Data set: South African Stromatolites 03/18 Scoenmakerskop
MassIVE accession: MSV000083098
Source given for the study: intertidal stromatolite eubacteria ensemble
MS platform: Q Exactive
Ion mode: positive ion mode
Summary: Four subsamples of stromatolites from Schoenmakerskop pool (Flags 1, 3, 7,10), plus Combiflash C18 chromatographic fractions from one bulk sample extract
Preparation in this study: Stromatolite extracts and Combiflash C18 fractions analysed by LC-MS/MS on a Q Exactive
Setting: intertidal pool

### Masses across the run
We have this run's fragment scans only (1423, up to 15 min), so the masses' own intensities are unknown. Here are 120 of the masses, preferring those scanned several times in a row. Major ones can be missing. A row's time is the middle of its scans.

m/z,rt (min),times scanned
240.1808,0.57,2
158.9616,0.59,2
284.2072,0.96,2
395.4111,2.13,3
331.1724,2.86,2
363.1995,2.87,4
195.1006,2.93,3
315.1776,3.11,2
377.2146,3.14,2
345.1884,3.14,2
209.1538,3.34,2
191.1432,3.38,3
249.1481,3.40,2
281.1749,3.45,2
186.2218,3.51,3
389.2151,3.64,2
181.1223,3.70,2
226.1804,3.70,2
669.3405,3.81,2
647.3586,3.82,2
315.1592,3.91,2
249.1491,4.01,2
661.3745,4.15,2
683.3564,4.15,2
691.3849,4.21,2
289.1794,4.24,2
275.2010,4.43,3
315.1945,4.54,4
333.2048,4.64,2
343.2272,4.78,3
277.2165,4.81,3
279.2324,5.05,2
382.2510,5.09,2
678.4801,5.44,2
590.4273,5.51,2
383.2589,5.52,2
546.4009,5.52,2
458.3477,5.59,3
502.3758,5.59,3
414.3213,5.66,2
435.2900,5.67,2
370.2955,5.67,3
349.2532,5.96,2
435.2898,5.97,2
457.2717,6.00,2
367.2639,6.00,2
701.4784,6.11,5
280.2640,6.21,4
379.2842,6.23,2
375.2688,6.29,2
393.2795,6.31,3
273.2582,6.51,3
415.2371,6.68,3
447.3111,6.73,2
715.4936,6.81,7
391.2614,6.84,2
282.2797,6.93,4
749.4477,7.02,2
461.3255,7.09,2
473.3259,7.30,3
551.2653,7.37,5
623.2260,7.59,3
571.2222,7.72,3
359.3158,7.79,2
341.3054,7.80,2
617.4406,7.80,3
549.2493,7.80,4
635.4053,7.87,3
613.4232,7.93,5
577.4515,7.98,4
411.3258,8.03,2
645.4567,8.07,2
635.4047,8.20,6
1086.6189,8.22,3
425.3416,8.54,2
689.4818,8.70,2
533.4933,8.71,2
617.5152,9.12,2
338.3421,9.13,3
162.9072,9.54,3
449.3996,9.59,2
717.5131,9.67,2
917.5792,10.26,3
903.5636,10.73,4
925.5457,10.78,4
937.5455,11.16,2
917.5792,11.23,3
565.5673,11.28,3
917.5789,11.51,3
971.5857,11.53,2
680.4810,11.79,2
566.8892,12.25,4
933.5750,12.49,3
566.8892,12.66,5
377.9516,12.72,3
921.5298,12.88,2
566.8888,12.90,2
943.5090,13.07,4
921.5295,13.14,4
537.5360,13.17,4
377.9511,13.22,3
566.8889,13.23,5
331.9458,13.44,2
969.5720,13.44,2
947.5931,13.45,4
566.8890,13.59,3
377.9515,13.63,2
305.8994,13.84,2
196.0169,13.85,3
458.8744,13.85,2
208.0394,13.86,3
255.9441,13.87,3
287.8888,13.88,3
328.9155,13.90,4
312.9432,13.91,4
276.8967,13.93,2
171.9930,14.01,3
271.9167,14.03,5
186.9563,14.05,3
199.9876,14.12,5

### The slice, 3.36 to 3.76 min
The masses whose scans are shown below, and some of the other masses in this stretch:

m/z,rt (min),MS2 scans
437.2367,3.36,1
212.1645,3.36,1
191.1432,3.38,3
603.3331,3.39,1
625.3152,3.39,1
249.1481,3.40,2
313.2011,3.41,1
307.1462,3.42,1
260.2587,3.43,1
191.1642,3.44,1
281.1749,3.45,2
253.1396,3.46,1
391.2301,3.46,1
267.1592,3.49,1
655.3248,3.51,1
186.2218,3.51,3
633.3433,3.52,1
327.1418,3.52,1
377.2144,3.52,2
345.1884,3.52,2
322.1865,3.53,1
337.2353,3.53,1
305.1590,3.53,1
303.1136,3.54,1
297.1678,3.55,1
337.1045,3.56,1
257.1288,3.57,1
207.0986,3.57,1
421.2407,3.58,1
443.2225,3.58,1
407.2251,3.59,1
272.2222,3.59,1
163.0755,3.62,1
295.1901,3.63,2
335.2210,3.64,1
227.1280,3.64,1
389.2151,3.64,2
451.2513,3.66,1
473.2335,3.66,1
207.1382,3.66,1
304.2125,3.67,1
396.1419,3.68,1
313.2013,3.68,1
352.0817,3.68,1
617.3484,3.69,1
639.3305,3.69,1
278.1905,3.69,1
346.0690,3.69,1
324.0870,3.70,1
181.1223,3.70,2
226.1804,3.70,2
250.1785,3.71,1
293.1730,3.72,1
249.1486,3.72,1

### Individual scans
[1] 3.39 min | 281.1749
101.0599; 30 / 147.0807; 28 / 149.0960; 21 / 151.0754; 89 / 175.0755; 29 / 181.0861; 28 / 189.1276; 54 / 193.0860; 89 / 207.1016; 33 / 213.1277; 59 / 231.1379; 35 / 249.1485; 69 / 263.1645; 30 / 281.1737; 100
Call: Peaks explained: 249.1485 C15H21O3+, 213.1277 C15H17O+, 193.0860 C11H13O3+, 151.0754 C9H11O2+. Ion formula C16H25O4+; adduct and structure open.

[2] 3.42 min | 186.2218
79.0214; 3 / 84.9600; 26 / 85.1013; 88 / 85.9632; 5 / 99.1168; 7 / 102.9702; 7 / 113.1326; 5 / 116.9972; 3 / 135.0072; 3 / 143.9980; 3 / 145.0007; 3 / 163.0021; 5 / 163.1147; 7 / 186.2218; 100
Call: Assigned product ions: 99.1168 C7H15+, 85.1013 C6H13+. Ion formula C12H28N+; adduct and structure open. Class: Organonitrogen compounds.

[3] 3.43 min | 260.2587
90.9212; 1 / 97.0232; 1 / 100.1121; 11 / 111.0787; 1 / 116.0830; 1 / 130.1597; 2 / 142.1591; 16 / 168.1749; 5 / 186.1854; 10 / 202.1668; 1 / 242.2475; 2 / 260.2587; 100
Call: Ion C15H34NO2+, likely [M+H]+ of C15H33NO2; structure open.
Chance of each structure for C15H33NO2 [M+H]+:
- 1-butoxy-3-(dibutylamino)propan-2-ol, CCCCOCC(O)CN(CCCC)CCCC, p=45%
- other, p=55%

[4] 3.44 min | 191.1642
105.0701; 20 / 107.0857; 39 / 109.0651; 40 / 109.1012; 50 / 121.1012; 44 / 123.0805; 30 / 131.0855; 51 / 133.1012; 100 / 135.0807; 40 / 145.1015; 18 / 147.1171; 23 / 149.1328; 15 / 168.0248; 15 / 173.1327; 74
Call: Tentative composition C10H23O3+. Some main peaks are unassigned, so the spectrum may be mixed.

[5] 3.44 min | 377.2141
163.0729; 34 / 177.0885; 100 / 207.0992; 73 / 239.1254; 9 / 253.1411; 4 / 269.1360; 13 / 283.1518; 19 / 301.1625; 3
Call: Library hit: COCN(CO)c1nc(N(COC)COC)nc(N(COC)COC)n1; C14H28N6O6; [M+H]+.

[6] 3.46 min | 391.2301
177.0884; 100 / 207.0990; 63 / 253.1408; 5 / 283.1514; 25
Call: [M+H]+, C15H30N6O6, COCN(COC)c1nc(N(COC)COC)nc(N(COC)COC)n1, Hexa(methoxymethyl)melamine [level 2]. Belongs to Organonitrogen compounds.

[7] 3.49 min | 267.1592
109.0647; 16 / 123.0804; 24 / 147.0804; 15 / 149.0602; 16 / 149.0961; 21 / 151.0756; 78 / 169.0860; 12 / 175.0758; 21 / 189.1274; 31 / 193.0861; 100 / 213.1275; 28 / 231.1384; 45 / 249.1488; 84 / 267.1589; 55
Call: Ion formula C15H23O4+; adduct and structure open.

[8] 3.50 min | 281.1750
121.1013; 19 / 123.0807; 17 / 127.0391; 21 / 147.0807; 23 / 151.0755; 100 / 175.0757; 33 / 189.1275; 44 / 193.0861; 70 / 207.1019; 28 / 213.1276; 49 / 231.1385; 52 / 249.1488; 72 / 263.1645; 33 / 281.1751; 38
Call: Ion C16H25O4+, likely [M+H]+ of C16H24O4; structure open.

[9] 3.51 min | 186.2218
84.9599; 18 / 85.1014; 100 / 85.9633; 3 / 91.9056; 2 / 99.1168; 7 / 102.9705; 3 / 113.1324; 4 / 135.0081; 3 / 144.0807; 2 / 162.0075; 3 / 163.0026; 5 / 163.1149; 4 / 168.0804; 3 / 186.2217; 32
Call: Ion formula C12H28N+; adduct and structure open. Class: Organonitrogen compounds.

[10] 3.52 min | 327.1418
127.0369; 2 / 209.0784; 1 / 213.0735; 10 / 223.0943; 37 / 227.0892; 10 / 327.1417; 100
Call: Fragment formulas: 227.0892 C9H16NaO5+, 223.0943 C10H16NaO4+, 213.0735 C8H14NaO5+, 127.0369 C4H8NaO3+. Ion C14H24NaO7+, likely [M+Na]+ of C14H24O7; structure open.
Chance of each structure for C14H24O7 [M+Na]+:
- CCOC(=O)CC(C)OC(=O)CC(C)OC(=O)CC(C)O, p=23%
- 6-[4-(4-hydroxybutanoyloxy)butanoyloxy]hexanoic acid, O=C(O)CCCCCOC(=O)CCCOC(=O)CCCO, p=3%
- other, p=74%

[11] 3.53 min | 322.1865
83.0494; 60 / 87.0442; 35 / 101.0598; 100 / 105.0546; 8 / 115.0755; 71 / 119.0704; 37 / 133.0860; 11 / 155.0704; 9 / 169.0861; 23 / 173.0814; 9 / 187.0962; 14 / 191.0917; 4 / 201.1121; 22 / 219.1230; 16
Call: Comes out with scan 10, and together they fit one molecule, C14H24O7, as [M+Na]+ there and [M+NH4]+ here. So this ion is probably C14H28NO7+.
Chance of each structure for C14H24O7 [M+NH4]+:
- COC(=O)CC(C)OC(=O)CC(C)OC(=O)CC(C)OC, p=14%
- CCC(CC(=O)OC(C)CC(=O)OC)OC(=O)CC(C)O (in silico), p=3%
- other, p=83%

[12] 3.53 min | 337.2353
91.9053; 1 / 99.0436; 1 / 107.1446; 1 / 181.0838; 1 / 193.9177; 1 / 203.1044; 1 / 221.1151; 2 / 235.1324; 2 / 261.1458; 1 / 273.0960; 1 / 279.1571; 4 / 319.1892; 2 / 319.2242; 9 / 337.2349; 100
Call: Losses from the precursor: H2O to 319.2242. Ion C18H34NaO4+, likely [M+Na]+ of C18H34O4; structure open. This scan alone may not settle the call.

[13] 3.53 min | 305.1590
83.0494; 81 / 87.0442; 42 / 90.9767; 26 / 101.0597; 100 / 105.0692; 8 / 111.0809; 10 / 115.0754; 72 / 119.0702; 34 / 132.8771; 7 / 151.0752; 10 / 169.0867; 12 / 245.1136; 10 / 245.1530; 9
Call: Elutes with scan 10, and the two masses fit one molecule, C14H24O7, as [M+Na]+ there and [M+H]+ here. So this ion is probably C14H25O7+.

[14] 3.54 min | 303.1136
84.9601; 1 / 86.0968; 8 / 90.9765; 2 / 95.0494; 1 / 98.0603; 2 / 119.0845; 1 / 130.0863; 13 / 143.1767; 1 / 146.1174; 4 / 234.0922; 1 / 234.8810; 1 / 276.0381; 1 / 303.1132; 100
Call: Fragments with one fitting formula: 146.1174 C7H16NO2+, 130.0863 C6H12NO2+, 98.0603 C5H8NO+, 95.0494 C6H7O+, 86.0968 C5H12N+. Often a marker: 86.0968 (leucine or isoleucine immonium); isomers are possible. Candidate ion formulas, none certain: C19H15N2O2+ 0.34.

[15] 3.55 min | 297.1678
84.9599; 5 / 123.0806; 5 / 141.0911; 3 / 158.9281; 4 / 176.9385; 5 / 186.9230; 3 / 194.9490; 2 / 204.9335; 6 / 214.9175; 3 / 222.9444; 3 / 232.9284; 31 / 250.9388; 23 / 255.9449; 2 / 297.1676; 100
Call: Likely inorganic or metal-containing ion.

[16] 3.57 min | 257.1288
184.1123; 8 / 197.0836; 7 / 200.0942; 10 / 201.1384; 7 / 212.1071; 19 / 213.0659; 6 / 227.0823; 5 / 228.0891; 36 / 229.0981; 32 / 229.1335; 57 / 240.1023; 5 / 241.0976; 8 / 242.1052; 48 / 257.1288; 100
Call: Ion formula C15H17N2O2+; adduct and structure open.

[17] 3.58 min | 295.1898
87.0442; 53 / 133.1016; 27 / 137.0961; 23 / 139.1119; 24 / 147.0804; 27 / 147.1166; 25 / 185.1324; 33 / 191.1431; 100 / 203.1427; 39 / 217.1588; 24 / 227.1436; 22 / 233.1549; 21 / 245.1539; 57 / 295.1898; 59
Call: Ion C17H27O4+, likely [M+H]+ of C17H26O4; structure open.

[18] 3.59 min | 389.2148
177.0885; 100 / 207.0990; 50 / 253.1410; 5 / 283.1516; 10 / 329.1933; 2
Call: Assigned product ions: 283.1516 C11H19N6O3+, 253.1410 C10H17N6O2+, 207.0990 C8H11N6O+, 177.0885 C7H9N6+. Ion C15H29N6O6+, likely [M+H]+ of C15H28N6O6; structure open.
Chance of each structure for C15H28N6O6 [M+H]+:
- COCN(COC)c1nc(N(COC)COC)nc(N2COC(C)OC2)n1, p=10%
- COCN(COC)c1nc(N(COC)COC)nc(N(COC)C(C)=O)n1 (in silico), p=3%
- other, p=87%

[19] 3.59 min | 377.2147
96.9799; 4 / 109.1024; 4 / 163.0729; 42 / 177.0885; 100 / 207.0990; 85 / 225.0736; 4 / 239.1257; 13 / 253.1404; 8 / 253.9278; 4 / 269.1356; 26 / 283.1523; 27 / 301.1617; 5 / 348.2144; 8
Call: Level 2: C14H28N6O6 | [M+H]+ | COCN(CO)c1nc(N(COC)COC)nc(N(COC)COC)n1

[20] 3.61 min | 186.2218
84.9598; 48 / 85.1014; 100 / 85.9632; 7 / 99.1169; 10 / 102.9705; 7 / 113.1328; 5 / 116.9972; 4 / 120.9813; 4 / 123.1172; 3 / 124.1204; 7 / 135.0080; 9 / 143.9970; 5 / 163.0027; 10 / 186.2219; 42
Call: Fragment formulas: 113.1328 C8H17+, 99.1169 C7H15+, 85.1014 C6H13+. Ion formula C12H28N+; adduct and structure open. Class: Organonitrogen compounds.

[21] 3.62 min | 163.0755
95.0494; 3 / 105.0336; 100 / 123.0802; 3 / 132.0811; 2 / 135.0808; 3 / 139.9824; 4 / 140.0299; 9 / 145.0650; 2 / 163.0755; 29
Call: Ion formula C10H11O2+; adduct and structure open.

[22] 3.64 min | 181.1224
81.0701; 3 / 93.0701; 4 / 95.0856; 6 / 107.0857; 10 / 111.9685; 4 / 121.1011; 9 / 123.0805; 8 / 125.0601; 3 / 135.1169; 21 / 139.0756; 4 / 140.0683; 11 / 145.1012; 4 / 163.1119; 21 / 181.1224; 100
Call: Assigned product ions: 163.1119 C11H15O+, 135.1169 C10H15+, 121.1011 C9H13+, 107.0857 C8H11+. Ion formula C11H17O2+; adduct and structure open. Class: Benzofurans. May be an in-source fragment.

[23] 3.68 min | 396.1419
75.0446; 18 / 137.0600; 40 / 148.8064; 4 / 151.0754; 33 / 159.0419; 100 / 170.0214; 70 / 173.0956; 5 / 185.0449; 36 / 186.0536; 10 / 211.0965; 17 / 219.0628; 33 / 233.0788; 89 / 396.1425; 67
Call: Fragments with one fitting formula: 75.0446 C3H7O2+. Candidate ion formulas, none certain: C20H23NNaO6+ 0.31; C15H27NO9P+ 0.22.

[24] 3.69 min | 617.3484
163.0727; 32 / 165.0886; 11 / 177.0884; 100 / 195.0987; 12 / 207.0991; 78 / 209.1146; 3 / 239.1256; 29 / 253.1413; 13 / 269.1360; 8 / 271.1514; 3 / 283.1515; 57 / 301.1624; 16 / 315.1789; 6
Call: Peaks explained: 239.1256 C9H15N6O2+, 207.0991 C8H11N6O+, 177.0884 C7H9N6+, 163.0727 C6H7N6+. Tentative composition C23H45N12O8+.
Chance of each structure for C23H44N12O8 [M+H]+:
- COCN(COC)c1nc(NCNc2nc(N(COC)COC)nc(N(COC)COC)n2)nc(N(COC)COC)n1, p=21%
- other, p=79%

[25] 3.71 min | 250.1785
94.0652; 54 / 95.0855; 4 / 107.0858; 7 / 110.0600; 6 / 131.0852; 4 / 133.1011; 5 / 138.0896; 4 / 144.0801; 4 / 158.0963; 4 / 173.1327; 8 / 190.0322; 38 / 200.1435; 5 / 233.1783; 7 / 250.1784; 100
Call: [M+Na]+ of C13H25NO2; a weak lead is 13-aminotridec-8-enoic acid, NCCCCC=CCCCCCCC(=O)O or something close to it. Class: Fatty Acyls. Another ion of the same compound would help confirm this.

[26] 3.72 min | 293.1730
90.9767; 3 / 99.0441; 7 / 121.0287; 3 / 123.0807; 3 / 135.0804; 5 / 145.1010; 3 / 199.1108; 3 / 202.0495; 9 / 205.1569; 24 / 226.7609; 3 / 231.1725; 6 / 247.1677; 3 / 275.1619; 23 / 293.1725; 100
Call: Losses from the precursor: H2O to 275.1619, CH2O2 to 247.1677. Ion C15H26NaO4+, likely [M+Na]+ of C15H26O4; structure open.

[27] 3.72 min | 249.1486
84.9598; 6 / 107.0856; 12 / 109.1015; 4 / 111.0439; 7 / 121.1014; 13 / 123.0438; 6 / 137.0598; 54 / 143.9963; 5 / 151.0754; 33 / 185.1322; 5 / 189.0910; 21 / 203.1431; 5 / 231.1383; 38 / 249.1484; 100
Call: Assigned product ions: 231.1383 C15H19O2+, 189.0910 C12H13O2+, 151.0754 C9H11O2+, 137.0598 C8H9O2+, 121.1014 C9H13+, 107.0856 C8H11+. Ion formula C15H21O3+; adduct and structure open.

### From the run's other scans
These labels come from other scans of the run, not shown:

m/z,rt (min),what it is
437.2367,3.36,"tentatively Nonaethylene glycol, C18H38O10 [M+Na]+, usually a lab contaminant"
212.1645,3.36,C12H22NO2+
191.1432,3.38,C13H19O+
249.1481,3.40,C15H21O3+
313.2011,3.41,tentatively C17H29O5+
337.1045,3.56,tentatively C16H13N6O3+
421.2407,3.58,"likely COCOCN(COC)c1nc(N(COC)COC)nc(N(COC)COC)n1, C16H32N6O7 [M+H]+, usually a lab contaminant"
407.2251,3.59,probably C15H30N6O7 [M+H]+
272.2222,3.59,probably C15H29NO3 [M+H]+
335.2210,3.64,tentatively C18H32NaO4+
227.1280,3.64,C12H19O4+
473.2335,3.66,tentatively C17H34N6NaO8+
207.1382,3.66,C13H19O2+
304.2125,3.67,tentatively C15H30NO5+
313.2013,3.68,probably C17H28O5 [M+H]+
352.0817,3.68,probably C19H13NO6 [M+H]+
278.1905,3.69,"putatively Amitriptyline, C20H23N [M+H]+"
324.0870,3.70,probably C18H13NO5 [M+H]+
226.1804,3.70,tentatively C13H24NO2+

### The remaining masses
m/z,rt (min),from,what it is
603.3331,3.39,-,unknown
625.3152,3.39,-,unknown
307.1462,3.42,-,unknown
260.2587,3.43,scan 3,probably C15H33NO2 [M+H]+
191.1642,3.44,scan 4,tentatively C10H23O3+ (the spectrum may be mixed)
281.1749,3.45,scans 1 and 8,probably C16H24O4 [M+H]+
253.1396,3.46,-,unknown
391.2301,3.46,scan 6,"putatively Hexa(methoxymethyl)melamine, C15H30N6O6 [M+H]+, usually a lab contaminant"
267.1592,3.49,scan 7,C15H23O4+
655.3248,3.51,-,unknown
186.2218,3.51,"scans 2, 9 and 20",C12H28N+
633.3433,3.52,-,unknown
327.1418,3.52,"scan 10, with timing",probably [M+Na]+ of the molecule that gives 305.1590 (C14H24O7)
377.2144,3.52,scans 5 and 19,"putatively COCN(CO)c1nc(N(COC)COC)nc(N(COC)COC)n1, C14H28N6O6 [M+H]+, usually a lab contaminant"
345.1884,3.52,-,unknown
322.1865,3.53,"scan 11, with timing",probably [M+NH4]+ of the molecule that gives 305.1590 (C14H24O7)
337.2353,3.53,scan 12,probably C18H34O4 [M+Na]+
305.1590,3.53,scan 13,probably C14H24O7 [M+H]+
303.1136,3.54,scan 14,unknown
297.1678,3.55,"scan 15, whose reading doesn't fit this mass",unknown
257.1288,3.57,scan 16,C15H17N2O2+
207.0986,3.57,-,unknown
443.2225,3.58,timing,"probably [M+Na]+ of the molecule that gives 421.2407 (likely COCOCN(COC)c1nc(N(COC)COC)nc(N(COC)COC)n1), usually a lab contaminant"
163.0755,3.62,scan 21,C10H11O2+
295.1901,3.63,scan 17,probably C17H26O4 [M+H]+
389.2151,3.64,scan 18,probably C15H28N6O6 [M+H]+
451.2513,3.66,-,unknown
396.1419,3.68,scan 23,unknown
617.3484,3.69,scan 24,tentatively C23H45N12O8+
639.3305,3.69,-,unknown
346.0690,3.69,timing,probably [M+Na]+ of the molecule that gives 324.0870 (C18H13NO5)
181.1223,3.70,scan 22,C11H17O2+
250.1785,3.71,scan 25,"tentatively 13-aminotridec-8-enoic acid or an isomer, C13H25NO2 [M+Na]+"
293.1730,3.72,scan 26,probably C15H26O4 [M+Na]+
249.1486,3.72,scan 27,C15H21O3+

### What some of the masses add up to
- At 3.53 min, 3 masses probably come from one molecule, C14H24O7: 305.1590 [M+H]+, 327.1418 [M+Na]+ and 322.1865 [M+NH4]+.
- At 3.58 min, 2 masses probably come from one molecule, likely COCOCN(COC)c1nc(N(COC)COC)nc(N(COC)COC)n1 (C16H32N6O7), usually a lab contaminant: 421.2407 [M+H]+ and 443.2225 [M+Na]+.
- At 3.70 min, 2 masses probably come from one molecule, C18H13NO5: 324.0870 [M+H]+ and 346.0690 [M+Na]+.